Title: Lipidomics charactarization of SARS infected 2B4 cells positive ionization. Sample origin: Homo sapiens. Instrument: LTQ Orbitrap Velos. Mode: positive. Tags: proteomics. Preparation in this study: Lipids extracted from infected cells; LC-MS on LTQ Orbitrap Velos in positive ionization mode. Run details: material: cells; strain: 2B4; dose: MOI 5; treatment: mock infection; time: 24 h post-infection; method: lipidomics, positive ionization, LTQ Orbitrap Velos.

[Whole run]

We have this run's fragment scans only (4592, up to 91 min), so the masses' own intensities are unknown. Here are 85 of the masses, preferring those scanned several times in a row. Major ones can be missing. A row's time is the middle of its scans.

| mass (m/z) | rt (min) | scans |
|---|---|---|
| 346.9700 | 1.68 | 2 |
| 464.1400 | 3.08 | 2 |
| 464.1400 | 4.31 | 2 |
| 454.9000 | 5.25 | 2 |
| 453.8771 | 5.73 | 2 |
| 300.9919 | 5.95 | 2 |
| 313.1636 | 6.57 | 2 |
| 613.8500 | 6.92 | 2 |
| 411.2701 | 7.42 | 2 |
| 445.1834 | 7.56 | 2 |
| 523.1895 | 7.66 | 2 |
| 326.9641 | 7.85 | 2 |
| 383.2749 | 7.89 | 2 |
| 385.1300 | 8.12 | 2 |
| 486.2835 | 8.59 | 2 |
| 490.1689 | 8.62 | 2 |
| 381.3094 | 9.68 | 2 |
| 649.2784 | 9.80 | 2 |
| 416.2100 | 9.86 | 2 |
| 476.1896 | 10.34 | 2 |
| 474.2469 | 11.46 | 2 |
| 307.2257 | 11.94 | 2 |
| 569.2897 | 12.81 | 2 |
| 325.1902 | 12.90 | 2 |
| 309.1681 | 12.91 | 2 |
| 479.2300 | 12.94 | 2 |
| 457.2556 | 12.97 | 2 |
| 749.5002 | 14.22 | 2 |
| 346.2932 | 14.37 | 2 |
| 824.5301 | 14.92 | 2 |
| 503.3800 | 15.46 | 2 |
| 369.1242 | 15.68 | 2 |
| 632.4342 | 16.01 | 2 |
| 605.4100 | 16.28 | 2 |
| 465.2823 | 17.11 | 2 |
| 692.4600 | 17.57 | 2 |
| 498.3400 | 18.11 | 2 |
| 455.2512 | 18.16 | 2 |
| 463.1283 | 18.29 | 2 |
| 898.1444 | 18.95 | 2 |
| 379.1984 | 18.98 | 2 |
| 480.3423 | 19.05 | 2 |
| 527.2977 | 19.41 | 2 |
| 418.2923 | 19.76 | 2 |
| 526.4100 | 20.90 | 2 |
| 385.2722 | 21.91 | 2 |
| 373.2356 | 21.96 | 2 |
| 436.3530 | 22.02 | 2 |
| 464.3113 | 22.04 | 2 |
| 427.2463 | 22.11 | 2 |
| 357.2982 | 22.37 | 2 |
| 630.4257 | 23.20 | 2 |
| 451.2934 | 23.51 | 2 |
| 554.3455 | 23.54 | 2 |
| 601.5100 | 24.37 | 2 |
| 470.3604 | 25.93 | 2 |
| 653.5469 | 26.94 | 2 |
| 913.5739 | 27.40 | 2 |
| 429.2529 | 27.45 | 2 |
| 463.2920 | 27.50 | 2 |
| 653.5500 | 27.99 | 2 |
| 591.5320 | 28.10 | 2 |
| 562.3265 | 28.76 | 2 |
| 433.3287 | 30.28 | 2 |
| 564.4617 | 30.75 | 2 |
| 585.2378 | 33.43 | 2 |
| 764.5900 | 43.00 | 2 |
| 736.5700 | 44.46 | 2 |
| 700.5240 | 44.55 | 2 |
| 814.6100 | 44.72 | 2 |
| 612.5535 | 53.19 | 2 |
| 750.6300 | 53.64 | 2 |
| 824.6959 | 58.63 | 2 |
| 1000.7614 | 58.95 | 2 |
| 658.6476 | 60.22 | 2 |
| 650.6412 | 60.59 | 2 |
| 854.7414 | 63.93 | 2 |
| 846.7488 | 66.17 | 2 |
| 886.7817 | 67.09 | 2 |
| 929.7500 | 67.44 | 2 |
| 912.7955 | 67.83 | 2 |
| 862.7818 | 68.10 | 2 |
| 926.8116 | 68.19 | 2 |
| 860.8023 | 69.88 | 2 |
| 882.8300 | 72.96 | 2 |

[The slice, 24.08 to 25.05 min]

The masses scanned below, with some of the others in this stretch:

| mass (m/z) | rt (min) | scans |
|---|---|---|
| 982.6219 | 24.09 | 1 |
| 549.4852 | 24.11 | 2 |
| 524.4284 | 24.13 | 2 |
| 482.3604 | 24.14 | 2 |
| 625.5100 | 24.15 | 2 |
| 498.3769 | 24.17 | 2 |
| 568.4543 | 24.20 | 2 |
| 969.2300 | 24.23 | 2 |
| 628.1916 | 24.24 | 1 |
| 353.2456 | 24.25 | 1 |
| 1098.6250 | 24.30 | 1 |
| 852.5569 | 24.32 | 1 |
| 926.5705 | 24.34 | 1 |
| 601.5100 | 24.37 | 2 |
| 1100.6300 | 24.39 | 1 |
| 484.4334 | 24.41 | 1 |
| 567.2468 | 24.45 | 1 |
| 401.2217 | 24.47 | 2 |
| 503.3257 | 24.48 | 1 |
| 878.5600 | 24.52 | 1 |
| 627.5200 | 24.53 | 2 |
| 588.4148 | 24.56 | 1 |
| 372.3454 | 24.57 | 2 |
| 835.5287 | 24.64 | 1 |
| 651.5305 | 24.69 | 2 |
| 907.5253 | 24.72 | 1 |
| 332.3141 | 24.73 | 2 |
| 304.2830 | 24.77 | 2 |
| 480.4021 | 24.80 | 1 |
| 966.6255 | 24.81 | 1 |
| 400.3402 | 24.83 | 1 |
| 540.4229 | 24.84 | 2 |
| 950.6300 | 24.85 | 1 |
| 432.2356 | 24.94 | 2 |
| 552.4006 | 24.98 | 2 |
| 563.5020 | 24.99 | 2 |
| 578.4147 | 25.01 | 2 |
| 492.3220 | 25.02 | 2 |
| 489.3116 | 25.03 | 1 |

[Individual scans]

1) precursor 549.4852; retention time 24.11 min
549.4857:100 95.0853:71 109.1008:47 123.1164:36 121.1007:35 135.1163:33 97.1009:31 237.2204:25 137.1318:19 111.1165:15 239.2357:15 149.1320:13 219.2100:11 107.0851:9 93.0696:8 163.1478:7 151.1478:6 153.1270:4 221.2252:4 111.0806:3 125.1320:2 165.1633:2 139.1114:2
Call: Ion C35H65O4+, likely [M+H-H2O]+ of C35H66O5; structure open. (p = 0.92).
Assigned peaks:
  93.0696 C7H9+
  95.0853 C7H11+
  97.1009 C7H13+
  107.0851 C8H11+
  109.1008 C8H13+
  111.0806 C7H11O+
  111.1165 C8H15+
  121.1007 C9H13+
  123.1164 C9H15+
  135.1163 C10H15+
  137.1318 C10H17+
  149.1320 C11H17+
  151.1478 C11H19+
  153.1270 C10H17O+
  163.1478 C12H19+
  219.2100 C16H27+
  221.2252 C16H29+
  237.2204 C16H29O+
  239.2357 C16H31O+
  549.4857 precursor

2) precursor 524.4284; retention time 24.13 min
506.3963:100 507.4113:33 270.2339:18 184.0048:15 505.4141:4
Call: Ion formula probably C31H58NO5+. A better scan would help confirm this. (p = 0.76).
Assigned peaks:
  270.2339 C20H30+•
  506.3963 C31H54O5+•

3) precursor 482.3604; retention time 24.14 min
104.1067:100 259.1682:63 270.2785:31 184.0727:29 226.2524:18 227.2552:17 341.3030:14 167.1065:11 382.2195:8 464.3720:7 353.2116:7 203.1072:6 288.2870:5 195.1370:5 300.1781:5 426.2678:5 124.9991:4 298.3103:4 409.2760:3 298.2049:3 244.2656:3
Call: Small ions: 167.1065 C10H15O2+, 104.1067 C5H14NO+. Possible markers: 104.1067 (choline). Tentative formulas, best first: C24H53NO6P+ 0.10.

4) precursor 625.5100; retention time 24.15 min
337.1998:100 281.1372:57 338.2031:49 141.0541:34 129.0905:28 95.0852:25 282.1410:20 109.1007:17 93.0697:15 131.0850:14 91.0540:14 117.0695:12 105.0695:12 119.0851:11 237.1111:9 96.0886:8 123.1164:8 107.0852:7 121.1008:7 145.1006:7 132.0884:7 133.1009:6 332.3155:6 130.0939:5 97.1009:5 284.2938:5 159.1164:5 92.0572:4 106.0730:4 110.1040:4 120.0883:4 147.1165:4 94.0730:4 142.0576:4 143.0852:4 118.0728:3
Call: Small ions: 145.1006 C11H13+, 141.0541 C7H9O3+, 133.1009 C10H13+, 131.0850 C10H11+, 129.0905 C7H13O2+, 123.1164 C9H15+, 121.1008 C9H13+, 119.0851 C9H11+, 117.0695 C9H9+, 109.1007 C8H13+, 107.0852 C8H11+, 105.0695 C8H9+, 97.1009 C7H13+, 95.0852 C7H11+, 93.0697 C7H9+, 91.0540 C7H7+. Tentative formulas, best first: C36H69N2O6+ 0.09.

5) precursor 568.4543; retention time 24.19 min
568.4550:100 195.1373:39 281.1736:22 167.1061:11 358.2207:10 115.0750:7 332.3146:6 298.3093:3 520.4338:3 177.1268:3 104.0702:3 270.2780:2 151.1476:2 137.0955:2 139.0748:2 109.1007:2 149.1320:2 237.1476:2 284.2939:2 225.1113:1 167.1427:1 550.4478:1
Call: The ion is C33H62NO6+. (p = 0.93).
Assigned peaks:
  104.0702 C4H10NO2+
  109.1007 C8H13+
  115.0750 C6H11O2+
  137.0955 C9H13O+
  139.0748 C8H11O2+
  149.1320 C11H17+
  151.1476 C11H19+
  167.1061 C10H15O2+
  177.1268 C12H17O+
  195.1373 C12H19O2+
  237.1476 C14H21O3+
  270.2780 C17H36NO+
  281.1736 C16H25O4+
  298.3093 C19H40NO+
  332.3146 C19H42NO3+
  358.2207 C18H32NO6+
  520.4338 C32H58NO4+ loss of CH4O2
  568.4550 precursor

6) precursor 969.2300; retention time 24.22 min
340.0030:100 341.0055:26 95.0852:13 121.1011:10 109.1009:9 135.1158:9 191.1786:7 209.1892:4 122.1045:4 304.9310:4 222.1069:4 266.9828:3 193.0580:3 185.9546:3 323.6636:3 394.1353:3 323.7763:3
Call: Small ions: 135.1158 C10H15+, 121.1011 C9H13+, 109.1009 C8H13+, 95.0852 C7H11+.

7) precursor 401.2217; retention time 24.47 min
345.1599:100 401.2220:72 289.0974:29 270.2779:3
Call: Neutral losses: C4H8 to 345.1599. Tentative formulas, best first: C24H34O3P+ 0.24.

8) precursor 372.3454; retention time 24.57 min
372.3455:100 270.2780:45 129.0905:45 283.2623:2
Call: The ion is C22H46NO3+. A better scan would help confirm this. (p = 0.92).
Assigned peaks:
  129.0905 C7H13O2+
  270.2780 C17H36NO+
  283.2623 C18H35O2+ loss of C4H11NO
  372.3455 precursor

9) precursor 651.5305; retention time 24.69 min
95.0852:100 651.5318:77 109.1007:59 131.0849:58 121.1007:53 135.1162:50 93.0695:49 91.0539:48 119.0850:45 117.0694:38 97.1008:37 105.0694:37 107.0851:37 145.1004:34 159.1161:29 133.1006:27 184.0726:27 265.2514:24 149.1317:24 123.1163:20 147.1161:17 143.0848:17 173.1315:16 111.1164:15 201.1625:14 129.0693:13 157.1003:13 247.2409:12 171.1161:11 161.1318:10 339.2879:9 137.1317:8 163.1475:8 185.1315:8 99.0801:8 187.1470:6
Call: Ion C43H71O4+, likely [M+H-H2O]+ of C43H72O5; structure open. (p = 0.90).
Assigned peaks:
  91.0539 C7H7+
  93.0695 C7H9+
  95.0852 C7H11+
  97.1008 C7H13+
  99.0801 C6H11O+
  105.0694 C8H9+
  107.0851 C8H11+
  109.1007 C8H13+
  111.1164 C8H15+
  117.0694 C9H9+
  119.0850 C9H11+
  121.1007 C9H13+
  123.1163 C9H15+
  129.0693 C10H9+
  131.0849 C10H11+
  133.1006 C10H13+
  135.1162 C10H15+
  137.1317 C10H17+
  143.0848 C11H11+
  145.1004 C11H13+
  147.1161 C11H15+
  149.1317 C11H17+
  157.1003 C12H13+
  159.1161 C12H15+
  161.1318 C12H17+
  163.1475 C12H19+
  171.1161 C13H15+
  173.1315 C13H17+
  185.1315 C14H17+
  187.1470 C14H19+
  201.1625 C15H21+
  247.2409 C18H31+
  265.2514 C18H33O+
  339.2879 C21H39O3+
  651.5318 precursor

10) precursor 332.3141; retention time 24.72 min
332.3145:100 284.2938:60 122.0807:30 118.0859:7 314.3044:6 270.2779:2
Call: Ion formula probably C19H42NO3+. (p = 0.62).
Assigned peaks:
  118.0859 C5H12NO2+
  122.0807 C4H12NO3+
  270.2779 C17H36NO+ loss of C2H6O2
  284.2938 C18H38NO+ loss of CH4O2
  314.3044 C19H40NO2+ loss of H2O
  332.3145 precursor

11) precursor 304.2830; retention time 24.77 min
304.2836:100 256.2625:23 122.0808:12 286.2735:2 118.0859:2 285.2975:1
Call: Tentatively N,N-bis(2-hydroxyethyl)tridecan-1-amine oxide, CCCCCCCCCCCCC[N+]([O-])(CCO)CCO or a related isomer (C17H37NO3, [M+H]+). (p = 0.52).
Ranked candidates for C17H37NO3 [M+H]+:
  N,N-bis(2-hydroxyethyl)tridecan-1-amine oxide, CCCCCCCCCCCCC[N+]([O-])(CCO)CCO (0.39)
  none of these (0.61)
Assigned peaks:
  118.0859 C5H12NO2+
  122.0808 C4H12NO3+
  256.2625 C16H34NO+ loss of CH4O2
  286.2735 C17H36NO2+ loss of H2O
  304.2836 precursor

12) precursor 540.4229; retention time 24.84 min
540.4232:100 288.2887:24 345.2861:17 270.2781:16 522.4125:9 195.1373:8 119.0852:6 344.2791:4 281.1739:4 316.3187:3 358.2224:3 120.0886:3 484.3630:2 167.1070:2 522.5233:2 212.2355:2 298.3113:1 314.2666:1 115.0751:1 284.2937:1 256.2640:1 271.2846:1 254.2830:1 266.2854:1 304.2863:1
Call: Ion formula probably C31H58NO6+. (p = 0.78).
Assigned peaks:
  115.0751 C6H11O2+
  119.0852 C9H11+
  167.1070 C10H15O2+
  195.1373 C12H19O2+
  212.2355 C14H30N+
  270.2781 C17H36NO+
  281.1739 C16H25O4+
  284.2937 C18H38NO+
  288.2887 C17H38NO2+
  314.2666 C18H36NO3+
  316.3187 C19H42NO2+
  344.2791 C19H38NO4+
  358.2224 C18H32NO6+
  484.3630 C27H50NO6+ loss of C4H8
  522.4125 C31H56NO5+ loss of H2O
  540.4232 precursor

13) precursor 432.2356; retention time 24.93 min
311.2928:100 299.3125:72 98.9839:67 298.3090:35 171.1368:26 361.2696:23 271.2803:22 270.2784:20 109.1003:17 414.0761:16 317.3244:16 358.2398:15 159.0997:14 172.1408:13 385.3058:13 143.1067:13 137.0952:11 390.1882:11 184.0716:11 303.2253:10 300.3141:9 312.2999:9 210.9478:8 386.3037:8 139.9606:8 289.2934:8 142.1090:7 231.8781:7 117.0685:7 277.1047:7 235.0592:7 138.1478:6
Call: Neutral losses: C3H6 to 390.1882. Small ions: 143.1067 C8H15O2+, 109.1003 C8H13+.

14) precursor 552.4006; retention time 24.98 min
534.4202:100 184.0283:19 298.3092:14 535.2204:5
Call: The ion is C28H59NO7P+. A better scan would help confirm this. Much of the strong signal is not assigned to this ion.

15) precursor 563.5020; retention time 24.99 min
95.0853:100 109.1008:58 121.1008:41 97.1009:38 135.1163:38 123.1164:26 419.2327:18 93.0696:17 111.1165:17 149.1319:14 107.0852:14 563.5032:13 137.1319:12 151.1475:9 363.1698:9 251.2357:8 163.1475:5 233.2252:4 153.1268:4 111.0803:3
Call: Ion formula probably C36H67O4+.
Assigned peaks:
  93.0696 C7H9+
  95.0853 C7H11+
  97.1009 C7H13+
  107.0852 C8H11+
  109.1008 C8H13+
  111.1165 C8H15+
  121.1008 C9H13+
  123.1164 C9H15+
  135.1163 C10H15+
  137.1319 C10H17+
  149.1319 C11H17+
  151.1475 C11H19+
  163.1475 C12H19+
  233.2252 C17H29+
  251.2357 C17H31O+
  563.5032 precursor

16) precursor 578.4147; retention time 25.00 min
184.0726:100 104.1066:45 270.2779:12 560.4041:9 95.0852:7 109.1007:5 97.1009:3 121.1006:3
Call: Level 3: LPC 22:1 | C30H60NO7P | [M+H]+.
Assigned peaks:
  95.0852 C7H11+
  104.1066 C5H14NO+
  109.1007 C8H13+
  184.0726 C5H15NO4P+
  270.2779 C17H36NO+
  560.4041 C30H59NO6P+ loss of H2O

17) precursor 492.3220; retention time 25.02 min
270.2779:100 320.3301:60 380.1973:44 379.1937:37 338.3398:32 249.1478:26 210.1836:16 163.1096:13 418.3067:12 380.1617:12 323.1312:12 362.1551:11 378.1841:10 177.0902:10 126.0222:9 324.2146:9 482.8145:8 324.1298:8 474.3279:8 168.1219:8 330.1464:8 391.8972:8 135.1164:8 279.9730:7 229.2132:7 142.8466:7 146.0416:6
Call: Ion formula probably C28H47NO4P+. Another ion of the same compound would help confirm this. (p = 0.66).
Assigned peaks:
  135.1164 C10H15+
  210.1836 C13H24NO+
  270.2779 C17H36NO+
  320.3301 C22H42N+
  338.3398 C22H44NO+
  380.1973 C20H31NO4P+

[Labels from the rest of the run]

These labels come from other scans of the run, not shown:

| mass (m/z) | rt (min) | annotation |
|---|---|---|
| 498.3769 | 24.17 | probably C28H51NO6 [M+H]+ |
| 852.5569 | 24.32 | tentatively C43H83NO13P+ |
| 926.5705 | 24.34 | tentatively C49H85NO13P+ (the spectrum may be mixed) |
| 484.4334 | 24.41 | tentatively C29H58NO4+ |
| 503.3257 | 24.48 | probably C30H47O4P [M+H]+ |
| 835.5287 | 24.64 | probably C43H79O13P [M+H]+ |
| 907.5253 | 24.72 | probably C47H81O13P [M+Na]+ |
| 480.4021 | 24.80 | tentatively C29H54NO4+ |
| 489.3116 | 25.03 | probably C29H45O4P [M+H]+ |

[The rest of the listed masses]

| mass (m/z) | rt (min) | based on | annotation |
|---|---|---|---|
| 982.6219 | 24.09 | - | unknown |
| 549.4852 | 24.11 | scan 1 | probably C35H66O5 [M+H-H2O]+ |
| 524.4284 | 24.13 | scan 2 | tentatively C31H58NO5+ |
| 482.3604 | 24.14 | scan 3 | unknown |
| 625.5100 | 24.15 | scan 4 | unknown |
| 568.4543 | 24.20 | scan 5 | C33H62NO6+ |
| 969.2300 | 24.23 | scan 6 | unknown |
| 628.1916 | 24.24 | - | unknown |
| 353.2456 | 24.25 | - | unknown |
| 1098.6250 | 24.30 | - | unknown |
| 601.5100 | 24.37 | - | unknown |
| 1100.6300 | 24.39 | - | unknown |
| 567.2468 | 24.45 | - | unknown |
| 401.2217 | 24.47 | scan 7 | unknown |
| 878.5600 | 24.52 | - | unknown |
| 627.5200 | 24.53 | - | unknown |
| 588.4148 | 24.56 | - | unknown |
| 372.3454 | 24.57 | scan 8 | probably C22H46NO3+ |
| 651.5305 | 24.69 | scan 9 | probably C43H72O5 [M+H-H2O]+ |
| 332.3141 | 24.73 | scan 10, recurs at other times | tentatively C19H42NO3+ (perhaps background, or a peak's tail) |
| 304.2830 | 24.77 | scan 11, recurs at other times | tentatively N,N-bis(2-hydroxyethyl)tridecan-1-amine oxide or an isomer, C17H37NO3 [M+H]+, usually a lab contaminant (perhaps background, or a peak's tail) |
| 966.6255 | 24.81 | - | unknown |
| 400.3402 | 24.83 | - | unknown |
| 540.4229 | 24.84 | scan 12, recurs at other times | tentatively C31H58NO6+ (perhaps background, or a peak's tail) |
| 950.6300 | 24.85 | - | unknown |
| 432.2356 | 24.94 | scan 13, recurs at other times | unknown (perhaps background, or a peak's tail) |
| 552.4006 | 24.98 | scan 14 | probably C28H59NO7P+ (the spectrum may be mixed) |
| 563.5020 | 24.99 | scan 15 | tentatively C36H67O4+ |
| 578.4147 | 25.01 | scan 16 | LPC 22:1, C30H60NO7P [M+H]+ |
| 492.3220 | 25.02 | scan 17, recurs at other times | tentatively C28H47NO4P+ (perhaps background, or a peak's tail) |